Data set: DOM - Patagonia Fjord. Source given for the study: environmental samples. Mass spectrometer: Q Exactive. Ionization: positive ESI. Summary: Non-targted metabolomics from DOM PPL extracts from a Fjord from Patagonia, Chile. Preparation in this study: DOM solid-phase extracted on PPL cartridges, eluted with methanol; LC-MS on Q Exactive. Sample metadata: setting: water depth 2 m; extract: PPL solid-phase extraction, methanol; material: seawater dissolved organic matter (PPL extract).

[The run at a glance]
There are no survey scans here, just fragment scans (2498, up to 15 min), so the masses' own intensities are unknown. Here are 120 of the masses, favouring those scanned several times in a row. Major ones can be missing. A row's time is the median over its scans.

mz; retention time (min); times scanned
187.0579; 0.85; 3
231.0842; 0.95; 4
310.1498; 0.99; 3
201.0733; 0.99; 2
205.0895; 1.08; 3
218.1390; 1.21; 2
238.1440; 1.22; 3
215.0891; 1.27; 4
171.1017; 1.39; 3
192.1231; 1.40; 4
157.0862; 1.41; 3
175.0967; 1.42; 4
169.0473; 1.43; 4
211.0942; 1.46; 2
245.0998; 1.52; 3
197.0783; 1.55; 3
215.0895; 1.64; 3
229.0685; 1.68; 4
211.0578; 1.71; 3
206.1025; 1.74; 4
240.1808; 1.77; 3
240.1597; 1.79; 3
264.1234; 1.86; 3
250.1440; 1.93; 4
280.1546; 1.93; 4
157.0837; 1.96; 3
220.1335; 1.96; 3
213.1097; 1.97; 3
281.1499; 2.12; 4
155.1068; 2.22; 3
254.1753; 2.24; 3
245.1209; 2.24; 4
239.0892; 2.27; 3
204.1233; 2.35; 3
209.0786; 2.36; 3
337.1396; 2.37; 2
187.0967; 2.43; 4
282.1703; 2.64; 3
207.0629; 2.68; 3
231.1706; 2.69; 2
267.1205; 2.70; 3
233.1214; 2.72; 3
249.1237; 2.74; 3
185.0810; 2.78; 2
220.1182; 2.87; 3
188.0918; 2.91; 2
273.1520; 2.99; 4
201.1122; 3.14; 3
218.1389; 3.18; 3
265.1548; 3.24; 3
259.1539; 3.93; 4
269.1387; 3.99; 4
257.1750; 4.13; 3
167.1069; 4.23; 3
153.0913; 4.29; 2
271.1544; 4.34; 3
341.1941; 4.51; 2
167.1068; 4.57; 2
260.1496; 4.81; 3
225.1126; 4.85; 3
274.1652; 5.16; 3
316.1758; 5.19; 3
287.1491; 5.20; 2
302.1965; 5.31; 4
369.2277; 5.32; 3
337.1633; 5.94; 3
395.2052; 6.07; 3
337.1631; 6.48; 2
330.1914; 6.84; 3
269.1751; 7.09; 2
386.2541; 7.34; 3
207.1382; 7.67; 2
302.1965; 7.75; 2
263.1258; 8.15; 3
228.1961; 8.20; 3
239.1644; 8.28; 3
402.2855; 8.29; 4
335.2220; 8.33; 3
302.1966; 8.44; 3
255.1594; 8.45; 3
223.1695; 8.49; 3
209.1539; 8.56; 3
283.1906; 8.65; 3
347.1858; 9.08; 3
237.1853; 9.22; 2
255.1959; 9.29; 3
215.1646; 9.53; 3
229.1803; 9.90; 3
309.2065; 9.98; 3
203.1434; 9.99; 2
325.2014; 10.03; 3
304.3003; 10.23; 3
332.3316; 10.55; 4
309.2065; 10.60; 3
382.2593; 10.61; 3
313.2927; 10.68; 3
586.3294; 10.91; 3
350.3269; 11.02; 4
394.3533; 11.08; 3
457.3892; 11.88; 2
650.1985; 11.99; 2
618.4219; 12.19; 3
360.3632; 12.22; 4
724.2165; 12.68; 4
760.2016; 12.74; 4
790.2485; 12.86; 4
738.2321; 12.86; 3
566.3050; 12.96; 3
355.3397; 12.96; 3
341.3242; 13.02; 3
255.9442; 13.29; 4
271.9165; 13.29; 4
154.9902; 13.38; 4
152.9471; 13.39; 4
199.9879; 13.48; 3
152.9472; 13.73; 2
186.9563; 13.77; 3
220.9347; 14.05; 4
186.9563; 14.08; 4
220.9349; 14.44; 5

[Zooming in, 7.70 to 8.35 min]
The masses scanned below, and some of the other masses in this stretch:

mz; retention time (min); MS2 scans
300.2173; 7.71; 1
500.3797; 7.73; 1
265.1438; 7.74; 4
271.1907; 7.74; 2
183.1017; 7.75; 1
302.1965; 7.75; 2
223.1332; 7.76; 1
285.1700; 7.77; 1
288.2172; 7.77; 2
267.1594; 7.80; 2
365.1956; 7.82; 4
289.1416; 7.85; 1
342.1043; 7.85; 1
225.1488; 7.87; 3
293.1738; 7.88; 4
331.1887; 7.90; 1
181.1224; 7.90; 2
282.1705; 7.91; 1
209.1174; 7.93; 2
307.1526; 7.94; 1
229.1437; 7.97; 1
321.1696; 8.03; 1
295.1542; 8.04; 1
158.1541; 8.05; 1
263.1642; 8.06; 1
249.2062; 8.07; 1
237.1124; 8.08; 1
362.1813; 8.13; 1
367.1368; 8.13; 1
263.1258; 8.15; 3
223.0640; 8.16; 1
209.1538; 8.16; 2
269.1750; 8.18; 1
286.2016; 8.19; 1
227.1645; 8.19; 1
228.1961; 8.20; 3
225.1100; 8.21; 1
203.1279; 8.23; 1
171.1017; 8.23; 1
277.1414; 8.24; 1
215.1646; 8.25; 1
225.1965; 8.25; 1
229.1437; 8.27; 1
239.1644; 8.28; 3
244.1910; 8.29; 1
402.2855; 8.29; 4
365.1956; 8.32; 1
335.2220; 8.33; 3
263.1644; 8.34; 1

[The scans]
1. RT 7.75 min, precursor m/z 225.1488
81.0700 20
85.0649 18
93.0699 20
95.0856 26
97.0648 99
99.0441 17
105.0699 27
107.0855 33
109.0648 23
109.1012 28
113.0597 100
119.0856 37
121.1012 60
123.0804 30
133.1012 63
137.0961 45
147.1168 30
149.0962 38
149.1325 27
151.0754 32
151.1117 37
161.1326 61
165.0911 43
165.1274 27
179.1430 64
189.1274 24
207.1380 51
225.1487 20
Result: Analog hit: Walleminone | C=C1CC(O)C(O)C(C)C(=O)CC2C1CC2(C)C | [M+H]+ | delta -28.0313 | -C2H4. 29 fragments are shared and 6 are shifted. Ion C13H21O3+, neutral C13H20O3. The scaffold is a hypothesis.
Assigned peaks: 225.1487 C13H21O3+ precursor; 207.1380 C13H19O2+; 189.1274 C13H17O+; 179.1430 C12H19O+; 165.0911 C10H13O2+; 161.1326 C12H17+; 151.1117 C10H15O+; 151.0754 C9H11O2+; 147.1168 C11H15+; 137.0961 C9H13O+; 119.0856 C9H11+; 109.1012 C8H13+; 109.0648 C7H9O+; 107.0855 C8H11+; 105.0699 C8H9+; 99.0441 C5H7O2+; 97.0648 C6H9O+; 95.0856 C7H11+; 93.0699 C7H9+; 85.0649 C5H9O+; 81.0700 C6H9+

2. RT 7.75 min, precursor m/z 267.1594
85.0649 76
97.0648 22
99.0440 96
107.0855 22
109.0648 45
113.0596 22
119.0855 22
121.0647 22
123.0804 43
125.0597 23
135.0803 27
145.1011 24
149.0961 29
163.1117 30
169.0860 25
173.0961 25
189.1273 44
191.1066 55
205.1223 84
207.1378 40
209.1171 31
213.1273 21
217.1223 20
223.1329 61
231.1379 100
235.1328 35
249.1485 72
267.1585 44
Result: Ion formula C15H23O4+; adduct and structure open. (p = 1.00).
Assigned peaks: 267.1585 C15H23O4+ precursor; 249.1485 C15H21O3+; 235.1328 C14H19O3+; 231.1379 C15H19O2+; 223.1329 C13H19O3+; 217.1223 C14H17O2+; 213.1273 C15H17O+; 209.1171 C12H17O3+; 207.1378 C13H19O2+; 205.1223 C13H17O2+; 191.1066 C12H15O2+; 189.1273 C13H17O+; 173.0961 C12H13O+; 169.0860 C9H13O3+; 163.1117 C11H15O+; 145.1011 C11H13+; 125.0597 C7H9O2+; 121.0647 C8H9O+; 119.0855 C9H11+; 113.0596 C6H9O2+; 109.0648 C7H9O+; 107.0855 C8H11+; 99.0440 C5H7O2+; 97.0648 C6H9O+; 85.0649 C5H9O+

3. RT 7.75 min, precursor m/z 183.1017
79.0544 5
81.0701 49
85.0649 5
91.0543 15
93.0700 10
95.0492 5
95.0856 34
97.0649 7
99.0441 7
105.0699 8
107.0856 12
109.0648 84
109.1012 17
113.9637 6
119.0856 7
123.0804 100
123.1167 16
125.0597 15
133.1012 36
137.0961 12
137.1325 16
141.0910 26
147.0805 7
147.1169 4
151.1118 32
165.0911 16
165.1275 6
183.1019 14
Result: Ion formula C10H15O3+; adduct and structure open. (p = 0.99).
Assigned peaks: 183.1019 C10H15O3+ precursor; 165.0911 C10H13O2+; 147.0805 C10H11O+; 141.0910 C8H13O2+; 137.0961 C9H13O+; 125.0597 C7H9O2+; 119.0856 C9H11+; 109.1012 C8H13+; 109.0648 C7H9O+; 107.0856 C8H11+; 105.0699 C8H9+; 99.0441 C5H7O2+; 97.0649 C6H9O+; 95.0856 C7H11+; 95.0492 C6H7O+; 93.0700 C7H9+; 91.0543 C7H7+; 85.0649 C5H9O+; 81.0701 C6H9+; 79.0544 C6H7+

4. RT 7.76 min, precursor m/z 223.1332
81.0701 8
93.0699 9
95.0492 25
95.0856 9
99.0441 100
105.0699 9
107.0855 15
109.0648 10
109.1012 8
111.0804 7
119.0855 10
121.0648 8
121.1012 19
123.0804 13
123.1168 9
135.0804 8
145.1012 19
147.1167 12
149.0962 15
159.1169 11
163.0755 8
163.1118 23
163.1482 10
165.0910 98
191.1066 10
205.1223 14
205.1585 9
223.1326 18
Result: Ion formula C13H19O3+; adduct and structure open. (p = 1.00).
Assigned peaks: 223.1326 C13H19O3+ precursor; 205.1223 C13H17O2+; 191.1066 C12H15O2+; 165.0910 C10H13O2+; 163.1118 C11H15O+; 163.0755 C10H11O2+; 159.1169 C12H15+; 147.1167 C11H15+; 145.1012 C11H13+; 123.1168 C9H15+; 121.0648 C8H9O+; 119.0855 C9H11+; 111.0804 C7H11O+; 109.1012 C8H13+; 109.0648 C7H9O+; 107.0855 C8H11+; 105.0699 C8H9+; 99.0441 C5H7O2+; 95.0856 C7H11+; 95.0492 C6H7O+; 93.0699 C7H9+; 81.0701 C6H9+

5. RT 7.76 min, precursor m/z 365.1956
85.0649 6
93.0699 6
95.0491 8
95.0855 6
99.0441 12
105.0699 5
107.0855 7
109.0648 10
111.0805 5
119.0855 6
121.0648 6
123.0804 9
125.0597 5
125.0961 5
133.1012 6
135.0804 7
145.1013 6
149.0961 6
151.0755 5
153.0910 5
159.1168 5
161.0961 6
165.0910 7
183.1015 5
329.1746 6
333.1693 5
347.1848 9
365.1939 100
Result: Ion formula C20H29O6+; adduct and structure open. (p = 0.99).
Assigned peaks: 365.1939 C20H29O6+ precursor; 347.1848 C20H27O5+; 333.1693 C19H25O5+; 329.1746 C20H25O4+; 183.1015 C10H15O3+; 165.0910 C10H13O2+; 161.0961 C11H13O+; 159.1168 C12H15+; 153.0910 C9H13O2+; 151.0755 C9H11O2+; 145.1013 C11H13+; 125.0961 C8H13O+; 125.0597 C7H9O2+; 121.0648 C8H9O+; 119.0855 C9H11+; 111.0805 C7H11O+; 109.0648 C7H9O+; 107.0855 C8H11+; 105.0699 C8H9+; 99.0441 C5H7O2+; 95.0855 C7H11+; 95.0491 C6H7O+; 93.0699 C7H9+; 85.0649 C5H9O+

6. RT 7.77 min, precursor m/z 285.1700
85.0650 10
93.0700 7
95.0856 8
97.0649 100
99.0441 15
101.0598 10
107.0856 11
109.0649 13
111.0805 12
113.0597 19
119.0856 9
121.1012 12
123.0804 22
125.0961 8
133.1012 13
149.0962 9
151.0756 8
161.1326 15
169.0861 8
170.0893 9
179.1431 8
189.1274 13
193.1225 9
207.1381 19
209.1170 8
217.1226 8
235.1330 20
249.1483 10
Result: Likely formula C15H24O5 ([M+H]+, ion C15H25O5+). (p = 0.78).
Assigned peaks: 249.1483 C15H21O3+; 235.1330 C14H19O3+; 217.1226 C14H17O2+; 209.1170 C12H17O3+; 207.1381 C13H19O2+; 193.1225 C12H17O2+; 189.1274 C13H17O+; 179.1431 C12H19O+; 169.0861 C9H13O3+; 161.1326 C12H17+; 151.0756 C9H11O2+; 125.0961 C8H13O+; 119.0856 C9H11+; 113.0597 C6H9O2+; 111.0805 C7H11O+; 109.0649 C7H9O+; 107.0856 C8H11+; 101.0598 C5H9O2+; 99.0441 C5H7O2+; 97.0649 C6H9O+; 95.0856 C7H11+; 93.0700 C7H9+; 85.0650 C5H9O+

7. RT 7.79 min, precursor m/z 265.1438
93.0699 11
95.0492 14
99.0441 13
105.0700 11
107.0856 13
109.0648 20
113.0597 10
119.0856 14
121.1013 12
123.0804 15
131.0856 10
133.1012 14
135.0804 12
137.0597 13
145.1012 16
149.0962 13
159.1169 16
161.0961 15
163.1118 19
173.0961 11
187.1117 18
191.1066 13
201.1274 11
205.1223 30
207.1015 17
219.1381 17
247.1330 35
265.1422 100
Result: Ion formula C15H21O4+; adduct and structure open. (p = 1.00).
Assigned peaks: 265.1422 C15H21O4+ precursor; 247.1330 C15H19O3+; 219.1381 C14H19O2+; 207.1015 C12H15O3+; 205.1223 C13H17O2+; 201.1274 C14H17O+; 191.1066 C12H15O2+; 187.1117 C13H15O+; 173.0961 C12H13O+; 163.1118 C11H15O+; 161.0961 C11H13O+; 159.1169 C12H15+; 145.1012 C11H13+; 137.0597 C8H9O2+; 131.0856 C10H11+; 119.0856 C9H11+; 113.0597 C6H9O2+; 109.0648 C7H9O+; 107.0856 C8H11+; 105.0700 C8H9+; 99.0441 C5H7O2+; 95.0492 C6H7O+; 93.0699 C7H9+

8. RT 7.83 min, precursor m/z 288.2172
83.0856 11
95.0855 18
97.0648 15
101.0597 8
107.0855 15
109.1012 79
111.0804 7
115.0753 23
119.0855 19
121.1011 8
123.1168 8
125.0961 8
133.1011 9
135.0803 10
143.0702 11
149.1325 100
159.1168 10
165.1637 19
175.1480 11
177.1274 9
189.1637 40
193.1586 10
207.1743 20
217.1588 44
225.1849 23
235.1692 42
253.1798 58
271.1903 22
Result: Likely formula C15H26O4 ([M+NH4]+, ion C15H30NO4+). (p = 0.98).
Assigned peaks: 271.1903 C15H27O4+; 253.1798 C15H25O3+; 235.1692 C15H23O2+; 225.1849 C14H25O2+; 217.1588 C15H21O+; 207.1743 C14H23O+; 193.1586 C13H21O+; 189.1637 C14H21+; 177.1274 C12H17O+; 175.1480 C13H19+; 165.1637 C12H21+; 159.1168 C12H15+; 149.1325 C11H17+; 143.0702 C7H11O3+; 125.0961 C8H13O+; 123.1168 C9H15+; 119.0855 C9H11+; 115.0753 C6H11O2+; 111.0804 C7H11O+; 109.1012 C8H13+; 107.0855 C8H11+; 101.0597 C5H9O2+; 97.0648 C6H9O+; 95.0855 C7H11+; 83.0856 C6H11+

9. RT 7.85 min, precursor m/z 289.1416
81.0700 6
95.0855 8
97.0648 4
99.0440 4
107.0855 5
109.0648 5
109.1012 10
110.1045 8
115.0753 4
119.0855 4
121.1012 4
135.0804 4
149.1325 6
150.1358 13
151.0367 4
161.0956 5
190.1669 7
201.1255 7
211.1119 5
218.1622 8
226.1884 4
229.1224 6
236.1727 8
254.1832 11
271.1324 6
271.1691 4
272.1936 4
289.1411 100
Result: Tentative composition C15H22NaO4+. (p = 0.76).
Assigned peaks: 289.1411 C15H22NaO4+ precursor; 229.1224 C15H17O2+; 211.1119 C15H15O+; 201.1255 C12H18NaO+; 161.0956 C11H13O+; 151.0367 C6H8NaO3+; 149.1325 C11H17+; 119.0855 C9H11+; 115.0753 C6H11O2+; 109.1012 C8H13+; 109.0648 C7H9O+; 107.0855 C8H11+; 99.0440 C5H7O2+; 97.0648 C6H9O+; 95.0855 C7H11+; 81.0700 C6H9+

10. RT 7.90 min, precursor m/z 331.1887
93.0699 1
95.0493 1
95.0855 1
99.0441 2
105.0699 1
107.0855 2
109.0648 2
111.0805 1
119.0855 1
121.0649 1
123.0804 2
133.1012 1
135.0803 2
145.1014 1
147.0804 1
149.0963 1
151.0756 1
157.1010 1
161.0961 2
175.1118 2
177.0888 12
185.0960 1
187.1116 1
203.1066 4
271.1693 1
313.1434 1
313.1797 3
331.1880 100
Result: Tentative composition C18H28NaO4+. This ion alone may not settle the call. (p = 0.86).
Assigned peaks: 331.1880 C18H28NaO4+ precursor; 271.1693 C18H23O2+; 203.1066 C13H15O2+; 187.1116 C13H15O+; 177.0888 C9H14NaO2+; 175.1118 C12H15O+; 161.0961 C11H13O+; 157.1010 C12H13+; 151.0756 C9H11O2+; 147.0804 C10H11O+; 145.1014 C11H13+; 121.0649 C8H9O+; 119.0855 C9H11+; 111.0805 C7H11O+; 109.0648 C7H9O+; 107.0855 C8H11+; 105.0699 C8H9+; 99.0441 C5H7O2+; 95.0855 C7H11+; 95.0493 C6H7O+; 93.0699 C7H9+

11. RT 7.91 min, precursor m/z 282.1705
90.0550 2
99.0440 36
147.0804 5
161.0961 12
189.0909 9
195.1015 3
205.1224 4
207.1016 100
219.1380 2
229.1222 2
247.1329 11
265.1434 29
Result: Likely formula C15H20O4 ([M+NH4]+, ion C15H24NO4+). (p = 0.99).
Assigned peaks: 265.1434 C15H21O4+; 247.1329 C15H19O3+; 207.1016 C12H15O3+; 189.0909 C12H13O2+; 161.0961 C11H13O+; 147.0804 C10H11O+; 99.0440 C5H7O2+

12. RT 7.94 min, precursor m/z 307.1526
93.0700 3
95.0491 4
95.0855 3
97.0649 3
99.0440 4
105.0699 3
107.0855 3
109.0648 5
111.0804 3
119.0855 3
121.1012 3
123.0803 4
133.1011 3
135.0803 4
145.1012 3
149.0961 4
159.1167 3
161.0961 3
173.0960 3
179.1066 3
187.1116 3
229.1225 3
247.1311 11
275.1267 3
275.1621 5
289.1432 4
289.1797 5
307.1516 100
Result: Likely formula C15H24O5 ([M+Na]+, ion C15H24NaO5+). (p = 0.96).
Assigned peaks: 307.1516 C15H24NaO5+ precursor; 247.1311 C13H20NaO3+; 229.1225 C15H17O2+; 187.1116 C13H15O+; 179.1066 C11H15O2+; 173.0960 C12H13O+; 161.0961 C11H13O+; 159.1167 C12H15+; 145.1012 C11H13+; 119.0855 C9H11+; 111.0804 C7H11O+; 109.0648 C7H9O+; 107.0855 C8H11+; 105.0699 C8H9+; 99.0440 C5H7O2+; 97.0649 C6H9O+; 95.0855 C7H11+; 95.0491 C6H7O+; 93.0700 C7H9+

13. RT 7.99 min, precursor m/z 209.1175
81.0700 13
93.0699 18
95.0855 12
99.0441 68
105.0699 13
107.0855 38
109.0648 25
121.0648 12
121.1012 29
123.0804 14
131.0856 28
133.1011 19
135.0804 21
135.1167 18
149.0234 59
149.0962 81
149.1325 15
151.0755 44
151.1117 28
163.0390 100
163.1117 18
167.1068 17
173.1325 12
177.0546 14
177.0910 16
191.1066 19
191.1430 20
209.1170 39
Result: Ion formula C12H17O3+; adduct and structure open. (p = 1.00).
Assigned peaks: 209.1170 C12H17O3+ precursor; 191.1066 C12H15O2+; 177.0910 C11H13O2+; 167.1068 C10H15O2+; 163.1117 C11H15O+; 151.1117 C10H15O+; 151.0755 C9H11O2+; 135.1167 C10H15+; 131.0856 C10H11+; 121.0648 C8H9O+; 109.0648 C7H9O+; 107.0855 C8H11+; 105.0699 C8H9+; 99.0441 C5H7O2+; 95.0855 C7H11+; 93.0699 C7H9+; 81.0700 C6H9+

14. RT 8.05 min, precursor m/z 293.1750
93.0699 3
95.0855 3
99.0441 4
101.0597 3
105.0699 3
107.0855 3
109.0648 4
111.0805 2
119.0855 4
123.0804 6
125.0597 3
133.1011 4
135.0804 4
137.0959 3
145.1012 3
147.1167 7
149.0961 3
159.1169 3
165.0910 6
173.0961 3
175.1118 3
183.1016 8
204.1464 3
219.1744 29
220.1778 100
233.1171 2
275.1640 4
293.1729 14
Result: Tentative composition C17H25O4+. Much of the strong signal is not assigned to this ion.

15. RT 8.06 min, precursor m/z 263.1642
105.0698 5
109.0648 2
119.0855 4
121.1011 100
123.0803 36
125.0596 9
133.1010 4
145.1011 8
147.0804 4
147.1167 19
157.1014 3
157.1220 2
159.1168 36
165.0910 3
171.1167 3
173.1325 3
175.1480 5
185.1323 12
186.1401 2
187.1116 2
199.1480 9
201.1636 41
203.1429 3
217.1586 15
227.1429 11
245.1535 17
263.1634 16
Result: Ion formula C16H23O3+; adduct and structure open. (p = 1.00).
Assigned peaks: 263.1634 C16H23O3+ precursor; 245.1535 C16H21O2+; 227.1429 C16H19O+; 217.1586 C15H21O+; 201.1636 C15H21+; 199.1480 C15H19+; 185.1323 C14H17+; 175.1480 C13H19+; 159.1168 C12H15+; 147.1167 C11H15+; 145.1011 C11H13+; 125.0596 C7H9O2+; 119.0855 C9H11+; 105.0698 C8H9+

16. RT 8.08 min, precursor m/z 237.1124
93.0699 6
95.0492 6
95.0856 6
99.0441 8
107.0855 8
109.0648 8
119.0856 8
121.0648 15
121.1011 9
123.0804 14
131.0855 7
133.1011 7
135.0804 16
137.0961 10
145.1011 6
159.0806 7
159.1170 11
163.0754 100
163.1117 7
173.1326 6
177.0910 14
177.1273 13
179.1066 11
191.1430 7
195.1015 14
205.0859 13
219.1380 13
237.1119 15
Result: Ion formula C13H17O4+; adduct and structure open. (p = 1.00).
Assigned peaks: 237.1119 C13H17O4+ precursor; 205.0859 C12H13O3+; 195.1015 C11H15O3+; 179.1066 C11H15O2+; 177.0910 C11H13O2+; 163.1117 C11H15O+; 163.0754 C10H11O2+; 159.1170 C12H15+; 159.0806 C11H11O+; 145.1011 C11H13+; 137.0961 C9H13O+; 131.0855 C10H11+; 121.0648 C8H9O+; 119.0856 C9H11+; 109.0648 C7H9O+; 107.0855 C8H11+; 99.0441 C5H7O2+; 95.0856 C7H11+; 95.0492 C6H7O+; 93.0699 C7H9+

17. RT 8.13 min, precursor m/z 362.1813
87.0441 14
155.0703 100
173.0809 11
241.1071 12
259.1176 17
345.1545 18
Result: Tentatively CC1CC(=O)OC(C)CC(=O)OC(C)CC(=O)OC(C)CC(=O)O1 (C16H24O8, [M+NH4]+). (p = 0.60).
Chance of each structure for C16H24O8 [M+NH4]+: CC1CC(=O)OC(C)CC(=O)OC(C)CC(=O)OC(C)CC(=O)O1, p=0.60; something else, p=0.40
Assigned peaks: 345.1545 C16H25O8+; 259.1176 C12H19O6+; 241.1071 C12H17O5+; 173.0809 C8H13O4+; 155.0703 C8H11O3+; 87.0441 C4H7O2+

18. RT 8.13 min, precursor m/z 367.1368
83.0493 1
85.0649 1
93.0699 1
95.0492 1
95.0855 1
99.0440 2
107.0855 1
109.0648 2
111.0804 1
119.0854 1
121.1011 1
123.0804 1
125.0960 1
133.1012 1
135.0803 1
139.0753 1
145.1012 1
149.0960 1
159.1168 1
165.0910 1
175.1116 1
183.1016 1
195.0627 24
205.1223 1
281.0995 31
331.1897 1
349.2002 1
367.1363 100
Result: Elutes with scan 17, and together they fit one molecule, C16H24O8, as [M+NH4]+ there and [M+Na]+ here. That would make the ion C16H24NaO8+.
Assigned peaks: 367.1363 C16H24NaO8+ precursor; 281.0995 C12H18NaO6+; 195.0627 C8H12NaO4+; 109.0648 C7H9O+; 99.0440 C5H7O2+

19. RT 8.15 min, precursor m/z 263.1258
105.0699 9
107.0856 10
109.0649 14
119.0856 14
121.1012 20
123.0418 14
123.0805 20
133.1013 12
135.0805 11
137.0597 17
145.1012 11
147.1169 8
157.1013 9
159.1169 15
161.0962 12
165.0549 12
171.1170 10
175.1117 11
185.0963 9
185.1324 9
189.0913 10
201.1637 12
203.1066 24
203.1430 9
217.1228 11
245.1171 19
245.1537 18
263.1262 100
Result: Likely formula C13H20O4 ([M+Na]+, ion C13H20NaO4+). A better scan would help confirm this. (p = 0.87).
Assigned peaks: 263.1262 C13H20NaO4+ precursor; 203.1066 C13H15O2+; 189.0913 C12H13O2+; 185.0963 C13H13O+; 175.1117 C12H15O+; 171.1170 C13H15+; 165.0549 C9H9O3+; 161.0962 C11H13O+; 159.1169 C12H15+; 157.1013 C12H13+; 147.1169 C11H15+; 145.1012 C11H13+; 137.0597 C8H9O2+; 123.0418 C5H8NaO2+; 119.0856 C9H11+; 109.0649 C7H9O+; 107.0856 C8H11+; 105.0699 C8H9+

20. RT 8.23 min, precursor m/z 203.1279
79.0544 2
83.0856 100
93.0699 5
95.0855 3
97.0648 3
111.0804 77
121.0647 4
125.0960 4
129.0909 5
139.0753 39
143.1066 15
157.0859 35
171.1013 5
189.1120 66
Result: Likely formula C10H18O4 ([M+H]+, ion C10H19O4+). (p = 0.99). Class: Fatty Acyls.
Chance of each structure for C10H18O4 [M+H]+: 8-ethoxy-8-oxooctanoic acid, CCOC(=O)CCCCCCC(=O)O, p=0.18; Dimethyl suberate, COC(=O)CCCCCCC(=O)OC, p=0.13; Sebacic acid, O=C(O)CCCCCCCCC(=O)O, p=0.09; COC(=O)CCCCCCCC(=O)O, p=0.08; something else, p=0.52
Assigned peaks: 189.1120 C9H17O4+; 171.1013 C9H15O3+; 157.0859 C8H13O3+; 143.1066 C8H15O2+; 139.0753 C8H11O2+; 129.0909 C7H13O2+; 125.0960 C8H13O+; 121.0647 C8H9O+; 111.0804 C7H11O+; 93.0699 C7H9+; 83.0856 C6H11+

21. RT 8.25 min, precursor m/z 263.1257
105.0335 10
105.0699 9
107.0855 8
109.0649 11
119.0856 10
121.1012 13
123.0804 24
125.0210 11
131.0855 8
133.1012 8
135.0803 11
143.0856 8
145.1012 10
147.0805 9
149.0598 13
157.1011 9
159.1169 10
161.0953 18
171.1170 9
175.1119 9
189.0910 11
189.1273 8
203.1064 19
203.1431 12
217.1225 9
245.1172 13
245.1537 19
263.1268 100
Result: Likely formula C13H20O4 ([M+Na]+, ion C13H20NaO4+). (p = 0.91).
Assigned peaks: 263.1268 C13H20NaO4+ precursor; 203.1064 C13H15O2+; 189.1273 C13H17O+; 189.0910 C12H13O2+; 175.1119 C12H15O+; 171.1170 C13H15+; 161.0953 C11H13O+; 159.1169 C12H15+; 157.1011 C12H13+; 149.0598 C9H9O2+; 147.0805 C10H11O+; 145.1012 C11H13+; 143.0856 C11H11+; 131.0855 C10H11+; 125.0210 C4H6NaO3+; 119.0856 C9H11+; 109.0649 C7H9O+; 107.0855 C8H11+; 105.0699 C8H9+; 105.0335 C7H5O+

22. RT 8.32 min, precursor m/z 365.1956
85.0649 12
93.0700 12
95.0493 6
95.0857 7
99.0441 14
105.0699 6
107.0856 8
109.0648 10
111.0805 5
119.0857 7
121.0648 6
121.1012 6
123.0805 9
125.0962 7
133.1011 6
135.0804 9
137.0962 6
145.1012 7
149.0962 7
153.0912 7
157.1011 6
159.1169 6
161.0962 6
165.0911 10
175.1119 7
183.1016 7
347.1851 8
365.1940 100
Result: Ion formula C20H29O6+; adduct and structure open. (p = 0.99).
Assigned peaks: 365.1940 C20H29O6+ precursor; 347.1851 C20H27O5+; 183.1016 C10H15O3+; 175.1119 C12H15O+; 165.0911 C10H13O2+; 161.0962 C11H13O+; 159.1169 C12H15+; 157.1011 C12H13+; 153.0912 C9H13O2+; 145.1012 C11H13+; 137.0962 C9H13O+; 125.0962 C8H13O+; 121.0648 C8H9O+; 119.0857 C9H11+; 111.0805 C7H11O+; 109.0648 C7H9O+; 107.0856 C8H11+; 105.0699 C8H9+; 99.0441 C5H7O2+; 95.0857 C7H11+; 95.0493 C6H7O+; 93.0700 C7H9+; 85.0649 C5H9O+

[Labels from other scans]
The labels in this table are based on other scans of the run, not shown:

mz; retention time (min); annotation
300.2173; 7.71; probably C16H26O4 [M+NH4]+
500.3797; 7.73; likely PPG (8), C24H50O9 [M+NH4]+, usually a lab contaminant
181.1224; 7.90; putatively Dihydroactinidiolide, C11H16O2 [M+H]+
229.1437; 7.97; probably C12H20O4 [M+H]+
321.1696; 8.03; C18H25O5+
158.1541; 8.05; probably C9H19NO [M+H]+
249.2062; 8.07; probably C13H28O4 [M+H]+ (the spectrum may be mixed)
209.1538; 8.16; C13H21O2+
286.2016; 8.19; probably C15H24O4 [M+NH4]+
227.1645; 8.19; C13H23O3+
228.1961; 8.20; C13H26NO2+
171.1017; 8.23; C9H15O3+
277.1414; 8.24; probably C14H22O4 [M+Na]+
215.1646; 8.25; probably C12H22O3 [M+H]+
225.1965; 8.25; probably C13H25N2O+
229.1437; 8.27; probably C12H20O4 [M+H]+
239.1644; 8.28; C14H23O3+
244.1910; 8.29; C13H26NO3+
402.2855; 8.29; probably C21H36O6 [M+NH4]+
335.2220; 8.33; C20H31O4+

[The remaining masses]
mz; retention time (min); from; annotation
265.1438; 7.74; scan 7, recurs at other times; C15H21O4+ (perhaps background, or a peak's tail)
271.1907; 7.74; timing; probably [M+H]+ of the molecule that gives 288.2172 (C15H26O4)
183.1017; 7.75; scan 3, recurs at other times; C10H15O3+ (perhaps background, or a peak's tail)
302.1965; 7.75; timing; probably [M+NH4]+ of the molecule that gives 285.1700 (C15H24O5)
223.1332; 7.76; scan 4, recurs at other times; C13H19O3+ (perhaps background, or a peak's tail)
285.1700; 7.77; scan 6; probably C15H24O5 [M+H]+
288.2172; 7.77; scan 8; probably C15H26O4 [M+NH4]+
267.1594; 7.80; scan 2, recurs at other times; C15H23O4+ (perhaps background, or a peak's tail)
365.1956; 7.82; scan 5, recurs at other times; C20H29O6+ (perhaps background, or a peak's tail)
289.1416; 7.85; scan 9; tentatively C15H22NaO4+
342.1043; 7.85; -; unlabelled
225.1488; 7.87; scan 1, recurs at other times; probably C13H20O3 [M+H]+ (perhaps background, or a peak's tail)
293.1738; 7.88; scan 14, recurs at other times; tentatively C17H25O4+ (the spectrum may be mixed) (perhaps background, or a peak's tail)
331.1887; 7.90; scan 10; tentatively C18H28NaO4+
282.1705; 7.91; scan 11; probably C15H20O4 [M+NH4]+
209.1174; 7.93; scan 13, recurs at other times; C12H17O3+ (perhaps background, or a peak's tail)
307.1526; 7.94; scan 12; probably C15H24O5 [M+Na]+
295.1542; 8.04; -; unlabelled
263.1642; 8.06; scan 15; C16H23O3+
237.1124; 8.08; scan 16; C13H17O4+
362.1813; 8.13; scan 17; tentatively CC1CC(=O)OC(C)CC(=O)OC(C)CC(=O)OC(C)CC(=O)O1, C16H24O8 [M+NH4]+
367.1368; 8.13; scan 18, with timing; probably [M+Na]+ of the molecule that gives 362.1813 (tentatively CC1CC(=O)OC(C)CC(=O)OC(C)CC(=O)OC(C)CC(=O)O1)
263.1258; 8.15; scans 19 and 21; probably C13H20O4 [M+Na]+
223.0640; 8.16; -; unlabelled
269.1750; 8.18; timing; probably [M+H]+ of the molecule that gives 286.2016 (C15H24O4)
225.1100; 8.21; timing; probably [M+Na]+ of the molecule that gives 203.1279 (C10H18O4)
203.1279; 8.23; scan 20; probably C10H18O4 [M+H]+
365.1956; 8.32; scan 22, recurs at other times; C20H29O6+ (perhaps background, or a peak's tail)
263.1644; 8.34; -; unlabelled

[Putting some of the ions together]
- At 7.77 min, 2 masses probably come from one molecule, C15H24O5: 285.1700 [M+H]+ and 302.1965 [M+NH4]+.
- At 7.77 min, 2 masses probably come from one molecule, C15H26O4: 288.2172 [M+NH4]+ and 271.1907 [M+H]+.
- At 8.13 min, 2 masses probably come from one molecule, tentatively CC1CC(=O)OC(C)CC(=O)OC(C)CC(=O)OC(C)CC(=O)O1 (C16H24O8): 362.1813 [M+NH4]+ and 367.1368 [M+Na]+.
- At 8.19 min, 2 masses probably come from one molecule, C15H24O4: 286.2016 [M+NH4]+ and 269.1750 [M+H]+.
- At 8.23 min, 2 masses probably come from one molecule, C10H18O4: 203.1279 [M+H]+ and 225.1100 [M+Na]+.